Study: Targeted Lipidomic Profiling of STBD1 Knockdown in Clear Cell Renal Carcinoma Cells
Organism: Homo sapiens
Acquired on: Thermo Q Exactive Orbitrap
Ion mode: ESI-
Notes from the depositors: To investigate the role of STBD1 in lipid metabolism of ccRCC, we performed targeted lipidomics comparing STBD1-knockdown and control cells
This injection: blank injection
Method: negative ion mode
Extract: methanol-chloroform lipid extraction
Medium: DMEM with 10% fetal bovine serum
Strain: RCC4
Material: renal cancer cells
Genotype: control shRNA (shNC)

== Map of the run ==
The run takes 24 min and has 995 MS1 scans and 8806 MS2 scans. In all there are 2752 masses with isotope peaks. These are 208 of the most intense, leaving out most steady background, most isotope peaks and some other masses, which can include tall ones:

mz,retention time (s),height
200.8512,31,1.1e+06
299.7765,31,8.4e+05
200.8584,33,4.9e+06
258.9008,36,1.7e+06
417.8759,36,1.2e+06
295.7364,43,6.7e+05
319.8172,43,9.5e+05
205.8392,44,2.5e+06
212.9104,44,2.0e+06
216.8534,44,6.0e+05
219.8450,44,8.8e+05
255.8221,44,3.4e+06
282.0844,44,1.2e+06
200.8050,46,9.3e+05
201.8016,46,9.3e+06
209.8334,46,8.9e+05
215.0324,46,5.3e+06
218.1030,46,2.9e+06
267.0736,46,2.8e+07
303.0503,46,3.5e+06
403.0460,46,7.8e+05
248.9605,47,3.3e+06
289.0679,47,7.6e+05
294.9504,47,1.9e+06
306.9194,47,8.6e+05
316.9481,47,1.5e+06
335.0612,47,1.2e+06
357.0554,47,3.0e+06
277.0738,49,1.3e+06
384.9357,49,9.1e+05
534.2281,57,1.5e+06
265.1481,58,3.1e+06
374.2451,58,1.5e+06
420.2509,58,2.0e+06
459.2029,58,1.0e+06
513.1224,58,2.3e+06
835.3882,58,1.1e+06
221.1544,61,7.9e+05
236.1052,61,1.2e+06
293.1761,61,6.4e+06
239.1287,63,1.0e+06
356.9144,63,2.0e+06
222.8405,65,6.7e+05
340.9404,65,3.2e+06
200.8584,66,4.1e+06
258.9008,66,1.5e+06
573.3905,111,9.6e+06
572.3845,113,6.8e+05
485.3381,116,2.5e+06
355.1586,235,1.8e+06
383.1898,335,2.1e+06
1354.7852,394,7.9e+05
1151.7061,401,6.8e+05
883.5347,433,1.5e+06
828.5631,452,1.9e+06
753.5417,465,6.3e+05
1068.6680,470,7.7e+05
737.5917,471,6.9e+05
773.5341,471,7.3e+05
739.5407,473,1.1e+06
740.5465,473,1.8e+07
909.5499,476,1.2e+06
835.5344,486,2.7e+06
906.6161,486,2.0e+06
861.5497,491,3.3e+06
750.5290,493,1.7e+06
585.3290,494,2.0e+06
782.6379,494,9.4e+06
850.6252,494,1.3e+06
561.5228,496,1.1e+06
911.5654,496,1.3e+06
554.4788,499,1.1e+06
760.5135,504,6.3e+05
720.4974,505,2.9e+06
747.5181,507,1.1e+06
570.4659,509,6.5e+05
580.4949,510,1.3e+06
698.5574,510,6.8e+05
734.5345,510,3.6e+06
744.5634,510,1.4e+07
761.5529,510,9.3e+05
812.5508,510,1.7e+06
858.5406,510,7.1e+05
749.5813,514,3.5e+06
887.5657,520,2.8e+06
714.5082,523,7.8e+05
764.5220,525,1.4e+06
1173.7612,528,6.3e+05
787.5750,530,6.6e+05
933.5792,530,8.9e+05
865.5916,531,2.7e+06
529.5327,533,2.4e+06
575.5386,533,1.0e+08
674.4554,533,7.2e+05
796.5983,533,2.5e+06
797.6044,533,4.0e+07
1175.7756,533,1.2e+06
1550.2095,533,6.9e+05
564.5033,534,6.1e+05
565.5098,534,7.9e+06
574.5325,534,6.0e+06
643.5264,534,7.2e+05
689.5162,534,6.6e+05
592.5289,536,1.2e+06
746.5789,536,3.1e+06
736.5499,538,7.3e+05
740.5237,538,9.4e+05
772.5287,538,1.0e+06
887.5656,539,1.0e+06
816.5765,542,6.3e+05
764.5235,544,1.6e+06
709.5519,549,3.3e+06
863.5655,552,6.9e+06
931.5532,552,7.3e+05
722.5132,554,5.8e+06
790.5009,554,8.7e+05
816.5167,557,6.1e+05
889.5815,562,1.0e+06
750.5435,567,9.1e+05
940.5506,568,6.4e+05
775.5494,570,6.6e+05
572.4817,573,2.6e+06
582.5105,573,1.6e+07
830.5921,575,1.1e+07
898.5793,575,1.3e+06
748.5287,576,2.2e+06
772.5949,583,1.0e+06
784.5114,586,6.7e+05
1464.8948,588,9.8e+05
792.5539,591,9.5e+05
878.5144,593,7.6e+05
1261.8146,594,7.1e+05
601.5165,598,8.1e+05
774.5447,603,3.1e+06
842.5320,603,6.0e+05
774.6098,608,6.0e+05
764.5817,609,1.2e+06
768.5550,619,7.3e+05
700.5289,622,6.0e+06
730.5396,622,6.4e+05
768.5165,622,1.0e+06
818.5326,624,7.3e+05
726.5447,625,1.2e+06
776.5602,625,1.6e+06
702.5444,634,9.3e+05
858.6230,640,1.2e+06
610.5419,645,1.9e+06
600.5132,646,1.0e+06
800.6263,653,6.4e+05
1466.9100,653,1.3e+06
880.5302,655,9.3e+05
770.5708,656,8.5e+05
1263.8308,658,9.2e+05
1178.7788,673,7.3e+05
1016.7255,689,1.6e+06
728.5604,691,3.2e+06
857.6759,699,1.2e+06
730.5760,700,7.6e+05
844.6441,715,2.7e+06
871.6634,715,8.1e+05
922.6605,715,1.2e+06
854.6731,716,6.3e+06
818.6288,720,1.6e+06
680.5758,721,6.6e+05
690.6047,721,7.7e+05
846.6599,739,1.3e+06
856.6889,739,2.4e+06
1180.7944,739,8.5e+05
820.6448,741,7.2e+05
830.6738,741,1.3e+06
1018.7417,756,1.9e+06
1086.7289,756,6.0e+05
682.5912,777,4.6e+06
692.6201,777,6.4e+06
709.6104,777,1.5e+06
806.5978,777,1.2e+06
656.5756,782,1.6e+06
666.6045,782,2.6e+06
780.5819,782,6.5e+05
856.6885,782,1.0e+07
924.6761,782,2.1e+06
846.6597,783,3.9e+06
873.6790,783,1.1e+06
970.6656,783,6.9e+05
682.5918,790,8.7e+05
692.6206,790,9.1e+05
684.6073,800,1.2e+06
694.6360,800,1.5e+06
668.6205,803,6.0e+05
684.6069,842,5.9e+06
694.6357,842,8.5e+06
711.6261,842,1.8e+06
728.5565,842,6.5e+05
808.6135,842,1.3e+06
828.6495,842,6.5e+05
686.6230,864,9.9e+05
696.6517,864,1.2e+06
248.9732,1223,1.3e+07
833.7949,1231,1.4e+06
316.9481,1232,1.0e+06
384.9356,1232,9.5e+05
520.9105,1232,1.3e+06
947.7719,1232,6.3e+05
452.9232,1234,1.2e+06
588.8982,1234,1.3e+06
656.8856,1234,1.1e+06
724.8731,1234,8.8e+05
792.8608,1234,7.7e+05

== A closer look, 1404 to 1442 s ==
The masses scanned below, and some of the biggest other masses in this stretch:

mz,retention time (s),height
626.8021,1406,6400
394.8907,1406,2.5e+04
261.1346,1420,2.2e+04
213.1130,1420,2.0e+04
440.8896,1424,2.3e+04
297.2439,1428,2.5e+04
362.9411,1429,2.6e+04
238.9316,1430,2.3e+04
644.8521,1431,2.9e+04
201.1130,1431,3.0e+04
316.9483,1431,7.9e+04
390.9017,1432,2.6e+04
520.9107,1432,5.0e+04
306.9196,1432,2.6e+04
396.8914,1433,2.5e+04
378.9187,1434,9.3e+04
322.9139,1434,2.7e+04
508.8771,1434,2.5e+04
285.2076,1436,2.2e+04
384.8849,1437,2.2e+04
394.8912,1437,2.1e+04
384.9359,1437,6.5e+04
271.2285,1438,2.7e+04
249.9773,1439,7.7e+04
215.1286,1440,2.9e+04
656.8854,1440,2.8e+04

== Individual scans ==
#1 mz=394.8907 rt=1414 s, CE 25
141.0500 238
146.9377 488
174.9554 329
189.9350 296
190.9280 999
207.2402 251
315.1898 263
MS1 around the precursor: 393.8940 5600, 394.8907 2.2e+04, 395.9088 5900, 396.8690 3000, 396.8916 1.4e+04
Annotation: Likely copper adduct ion: CuC6H3N3O12Na-. Confidence 0.60.

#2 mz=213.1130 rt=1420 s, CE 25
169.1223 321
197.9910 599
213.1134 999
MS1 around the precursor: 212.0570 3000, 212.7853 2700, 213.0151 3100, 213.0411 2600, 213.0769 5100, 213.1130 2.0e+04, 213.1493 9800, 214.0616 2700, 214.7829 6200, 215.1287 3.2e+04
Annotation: The ion is C11H17O4-. A better scan would help confirm this. The spectrum may be mixed.

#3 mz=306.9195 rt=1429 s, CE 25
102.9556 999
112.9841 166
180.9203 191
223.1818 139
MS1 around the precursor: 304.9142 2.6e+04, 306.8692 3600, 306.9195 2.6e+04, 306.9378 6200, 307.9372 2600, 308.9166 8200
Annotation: Likely inorganic or metal-containing ion. Confidence 0.65.

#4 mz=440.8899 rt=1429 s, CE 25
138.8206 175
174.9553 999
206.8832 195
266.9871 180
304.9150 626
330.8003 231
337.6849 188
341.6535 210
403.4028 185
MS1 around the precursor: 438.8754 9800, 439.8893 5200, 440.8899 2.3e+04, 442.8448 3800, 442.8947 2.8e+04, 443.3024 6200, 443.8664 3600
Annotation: Likely inorganic or metal-containing ion. Confidence 0.65.

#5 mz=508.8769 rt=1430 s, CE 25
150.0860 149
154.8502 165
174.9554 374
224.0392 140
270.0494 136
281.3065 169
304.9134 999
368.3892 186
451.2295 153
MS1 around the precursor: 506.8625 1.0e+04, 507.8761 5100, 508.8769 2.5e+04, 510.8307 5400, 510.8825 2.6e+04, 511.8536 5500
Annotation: Likely inorganic or metal-containing ion. A better scan would help confirm this. Confidence 0.78.

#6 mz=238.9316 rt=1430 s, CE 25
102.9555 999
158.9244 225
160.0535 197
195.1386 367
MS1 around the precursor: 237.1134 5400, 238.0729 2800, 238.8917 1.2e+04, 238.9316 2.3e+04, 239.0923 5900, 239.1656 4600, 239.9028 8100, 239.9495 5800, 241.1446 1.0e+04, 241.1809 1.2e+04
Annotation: Likely inorganic or metal-containing ion. Confidence 0.80.

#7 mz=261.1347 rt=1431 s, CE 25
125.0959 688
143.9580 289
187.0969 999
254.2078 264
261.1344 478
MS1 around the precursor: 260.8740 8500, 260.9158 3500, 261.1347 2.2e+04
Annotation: Best ion formula, uncertain: C12H21O6-.

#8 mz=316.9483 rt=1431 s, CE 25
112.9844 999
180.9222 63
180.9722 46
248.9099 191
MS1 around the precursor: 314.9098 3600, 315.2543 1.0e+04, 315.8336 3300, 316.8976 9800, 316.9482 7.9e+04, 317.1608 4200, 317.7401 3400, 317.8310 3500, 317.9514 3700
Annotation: Likely inorganic or metal-containing ion. Confidence 0.80.

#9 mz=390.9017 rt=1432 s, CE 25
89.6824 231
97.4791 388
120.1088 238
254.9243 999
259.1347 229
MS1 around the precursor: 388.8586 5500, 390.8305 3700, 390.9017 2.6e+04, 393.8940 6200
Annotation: Likely salt cluster ion: C2H7N2O13Na2K2-. A better scan would help confirm this. Confidence 0.95.

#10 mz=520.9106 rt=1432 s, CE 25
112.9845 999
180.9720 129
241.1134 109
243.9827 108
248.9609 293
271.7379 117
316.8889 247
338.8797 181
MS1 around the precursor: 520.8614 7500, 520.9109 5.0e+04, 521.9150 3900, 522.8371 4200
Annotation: Likely inorganic or metal-containing ion. Confidence 0.80.

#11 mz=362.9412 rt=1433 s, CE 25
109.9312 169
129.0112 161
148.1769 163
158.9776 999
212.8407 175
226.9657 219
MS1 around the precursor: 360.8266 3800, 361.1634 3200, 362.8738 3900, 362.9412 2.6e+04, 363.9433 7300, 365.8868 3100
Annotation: Likely inorganic or metal-containing ion. Confidence 0.65.

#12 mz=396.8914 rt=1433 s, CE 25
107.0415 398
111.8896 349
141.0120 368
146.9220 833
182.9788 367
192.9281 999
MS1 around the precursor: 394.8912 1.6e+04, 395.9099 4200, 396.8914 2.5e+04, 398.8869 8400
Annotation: Likely inorganic or metal-containing ion. Confidence 0.80.

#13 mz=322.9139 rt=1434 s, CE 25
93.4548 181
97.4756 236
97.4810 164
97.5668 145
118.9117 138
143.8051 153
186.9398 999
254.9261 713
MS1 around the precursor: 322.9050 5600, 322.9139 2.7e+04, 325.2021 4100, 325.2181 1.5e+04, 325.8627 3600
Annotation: Likely salt cluster ion: C2H6O7F3Na2K2-. A better scan would help confirm this. Confidence 0.95.

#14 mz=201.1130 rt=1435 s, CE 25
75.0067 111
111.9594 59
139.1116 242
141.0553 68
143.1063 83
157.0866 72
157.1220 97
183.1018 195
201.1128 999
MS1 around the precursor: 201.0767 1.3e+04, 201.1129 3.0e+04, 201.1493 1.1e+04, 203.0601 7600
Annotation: Best ion formula, uncertain: C10H17O4-.

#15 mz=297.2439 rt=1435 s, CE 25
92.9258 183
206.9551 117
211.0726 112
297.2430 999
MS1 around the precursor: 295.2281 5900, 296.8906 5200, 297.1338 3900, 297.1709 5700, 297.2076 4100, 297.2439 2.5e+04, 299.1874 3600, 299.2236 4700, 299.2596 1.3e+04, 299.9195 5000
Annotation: Best ion formula, uncertain: C18H33O3-.

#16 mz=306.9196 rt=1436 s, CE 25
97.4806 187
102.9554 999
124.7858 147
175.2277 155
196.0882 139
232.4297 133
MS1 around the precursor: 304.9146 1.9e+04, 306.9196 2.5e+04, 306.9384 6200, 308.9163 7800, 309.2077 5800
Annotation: Likely salt cluster ion: C4H4O8ClNa4-. A better scan would help confirm this. Confidence 0.95.

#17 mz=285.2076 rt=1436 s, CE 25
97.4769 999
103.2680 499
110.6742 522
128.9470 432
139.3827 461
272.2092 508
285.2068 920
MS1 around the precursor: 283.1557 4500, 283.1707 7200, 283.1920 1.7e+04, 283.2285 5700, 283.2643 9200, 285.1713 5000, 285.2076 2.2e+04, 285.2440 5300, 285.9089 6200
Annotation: The ion is C16H29O4-. A better scan would help confirm this. Much of the strong signal is not assigned to this ion.

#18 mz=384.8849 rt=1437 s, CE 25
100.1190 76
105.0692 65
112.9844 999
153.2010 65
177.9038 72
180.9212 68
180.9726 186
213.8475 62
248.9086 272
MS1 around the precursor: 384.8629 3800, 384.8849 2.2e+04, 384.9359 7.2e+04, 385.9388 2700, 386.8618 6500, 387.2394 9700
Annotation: Likely inorganic or metal-containing ion. Confidence 0.80. The spectrum may be mixed.

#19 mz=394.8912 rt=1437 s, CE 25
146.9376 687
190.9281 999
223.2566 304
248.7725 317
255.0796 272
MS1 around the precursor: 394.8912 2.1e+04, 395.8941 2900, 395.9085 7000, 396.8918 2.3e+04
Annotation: Likely inorganic or metal-containing ion. Confidence 0.65.

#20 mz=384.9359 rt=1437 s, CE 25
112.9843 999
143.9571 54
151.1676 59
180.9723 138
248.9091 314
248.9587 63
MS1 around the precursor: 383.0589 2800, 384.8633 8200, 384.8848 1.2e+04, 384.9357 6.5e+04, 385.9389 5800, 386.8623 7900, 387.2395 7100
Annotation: Likely salt cluster ion: C6O6F9Na2-. Confidence 0.96.

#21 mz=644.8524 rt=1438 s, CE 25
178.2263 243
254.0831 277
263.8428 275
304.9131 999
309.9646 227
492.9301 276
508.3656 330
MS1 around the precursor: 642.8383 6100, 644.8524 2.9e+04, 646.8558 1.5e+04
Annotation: Likely inorganic or metal-containing ion. Confidence 0.65.

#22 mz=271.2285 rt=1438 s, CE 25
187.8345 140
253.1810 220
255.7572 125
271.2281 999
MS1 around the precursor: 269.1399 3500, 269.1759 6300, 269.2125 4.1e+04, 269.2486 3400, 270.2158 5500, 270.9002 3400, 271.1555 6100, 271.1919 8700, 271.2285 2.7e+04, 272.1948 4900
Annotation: The ion is C16H31O3-. A better scan would help confirm this.

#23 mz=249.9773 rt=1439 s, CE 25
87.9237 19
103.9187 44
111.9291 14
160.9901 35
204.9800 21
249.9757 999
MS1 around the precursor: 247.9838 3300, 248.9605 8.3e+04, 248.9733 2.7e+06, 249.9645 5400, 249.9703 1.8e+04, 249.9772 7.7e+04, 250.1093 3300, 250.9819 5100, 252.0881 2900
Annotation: Likely inorganic or metal-containing ion. Confidence 0.65.

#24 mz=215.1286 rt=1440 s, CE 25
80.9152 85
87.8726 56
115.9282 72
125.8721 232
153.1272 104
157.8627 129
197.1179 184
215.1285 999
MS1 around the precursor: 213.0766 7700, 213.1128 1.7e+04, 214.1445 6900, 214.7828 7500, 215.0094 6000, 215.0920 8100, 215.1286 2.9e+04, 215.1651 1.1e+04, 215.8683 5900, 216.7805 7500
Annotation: The ion is C11H19O4-. A better scan would help confirm this. The spectrum may be mixed.

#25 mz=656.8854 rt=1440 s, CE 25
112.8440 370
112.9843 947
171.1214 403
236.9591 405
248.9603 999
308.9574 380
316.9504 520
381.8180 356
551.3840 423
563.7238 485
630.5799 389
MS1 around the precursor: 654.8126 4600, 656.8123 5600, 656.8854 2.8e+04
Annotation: Likely inorganic or metal-containing ion. Confidence 0.65.

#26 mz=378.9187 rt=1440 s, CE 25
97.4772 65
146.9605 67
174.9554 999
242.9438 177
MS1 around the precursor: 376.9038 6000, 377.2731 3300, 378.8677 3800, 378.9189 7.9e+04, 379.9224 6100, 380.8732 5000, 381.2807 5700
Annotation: Likely inorganic or metal-containing ion. Confidence 0.80.

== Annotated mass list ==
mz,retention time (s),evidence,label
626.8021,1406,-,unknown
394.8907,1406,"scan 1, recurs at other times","probably a copper adduct ion (perhaps background, or a peak's tail)"
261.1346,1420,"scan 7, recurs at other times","tentatively C12H21O6- (perhaps background, or a peak's tail)"
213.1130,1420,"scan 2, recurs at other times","probably C11H17O4- (the spectrum may be mixed) (perhaps background, or a peak's tail)"
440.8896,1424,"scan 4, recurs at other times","probably an inorganic or metal-containing ion (perhaps background, or a peak's tail)"
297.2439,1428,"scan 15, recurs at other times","tentatively C18H33O3- (perhaps background, or a peak's tail)"
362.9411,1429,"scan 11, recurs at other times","probably an inorganic or metal-containing ion (perhaps background, or a peak's tail)"
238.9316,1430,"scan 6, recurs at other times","probably an inorganic or metal-containing ion (perhaps background, or a peak's tail)"
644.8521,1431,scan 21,probably an inorganic or metal-containing ion
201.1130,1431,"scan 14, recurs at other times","tentatively C10H17O4- (perhaps background, or a peak's tail)"
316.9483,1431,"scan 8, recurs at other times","probably an inorganic or metal-containing ion (perhaps background, or a peak's tail)"
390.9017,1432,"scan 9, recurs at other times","probably a salt cluster ion (perhaps background, or a peak's tail)"
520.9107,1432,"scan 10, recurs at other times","probably an inorganic or metal-containing ion (perhaps background, or a peak's tail)"
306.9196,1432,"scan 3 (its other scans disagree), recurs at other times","probably an inorganic or metal-containing ion (perhaps background, or a peak's tail)"
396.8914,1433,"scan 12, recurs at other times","probably an inorganic or metal-containing ion (perhaps background, or a peak's tail)"
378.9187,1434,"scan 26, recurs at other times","probably an inorganic or metal-containing ion (perhaps background, or a peak's tail)"
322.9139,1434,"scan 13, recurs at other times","probably a salt cluster ion (perhaps background, or a peak's tail)"
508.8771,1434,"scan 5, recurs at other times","probably an inorganic or metal-containing ion (perhaps background, or a peak's tail)"
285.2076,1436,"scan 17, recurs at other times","probably C16H29O4- (the spectrum may be mixed) (perhaps background, or a peak's tail)"
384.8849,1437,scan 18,probably an inorganic or metal-containing ion
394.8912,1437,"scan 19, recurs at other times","probably an inorganic or metal-containing ion (perhaps background, or a peak's tail)"
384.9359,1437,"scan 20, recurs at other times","probably a salt cluster ion (perhaps background, or a peak's tail)"
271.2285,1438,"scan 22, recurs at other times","probably C16H31O3- (perhaps background, or a peak's tail)"
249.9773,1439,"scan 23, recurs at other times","probably an inorganic or metal-containing ion (perhaps background, or a peak's tail)"
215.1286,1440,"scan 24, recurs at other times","probably C11H19O4- (the spectrum may be mixed) (perhaps background, or a peak's tail)"
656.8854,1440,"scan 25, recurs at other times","probably an inorganic or metal-containing ion (perhaps background, or a peak's tail)"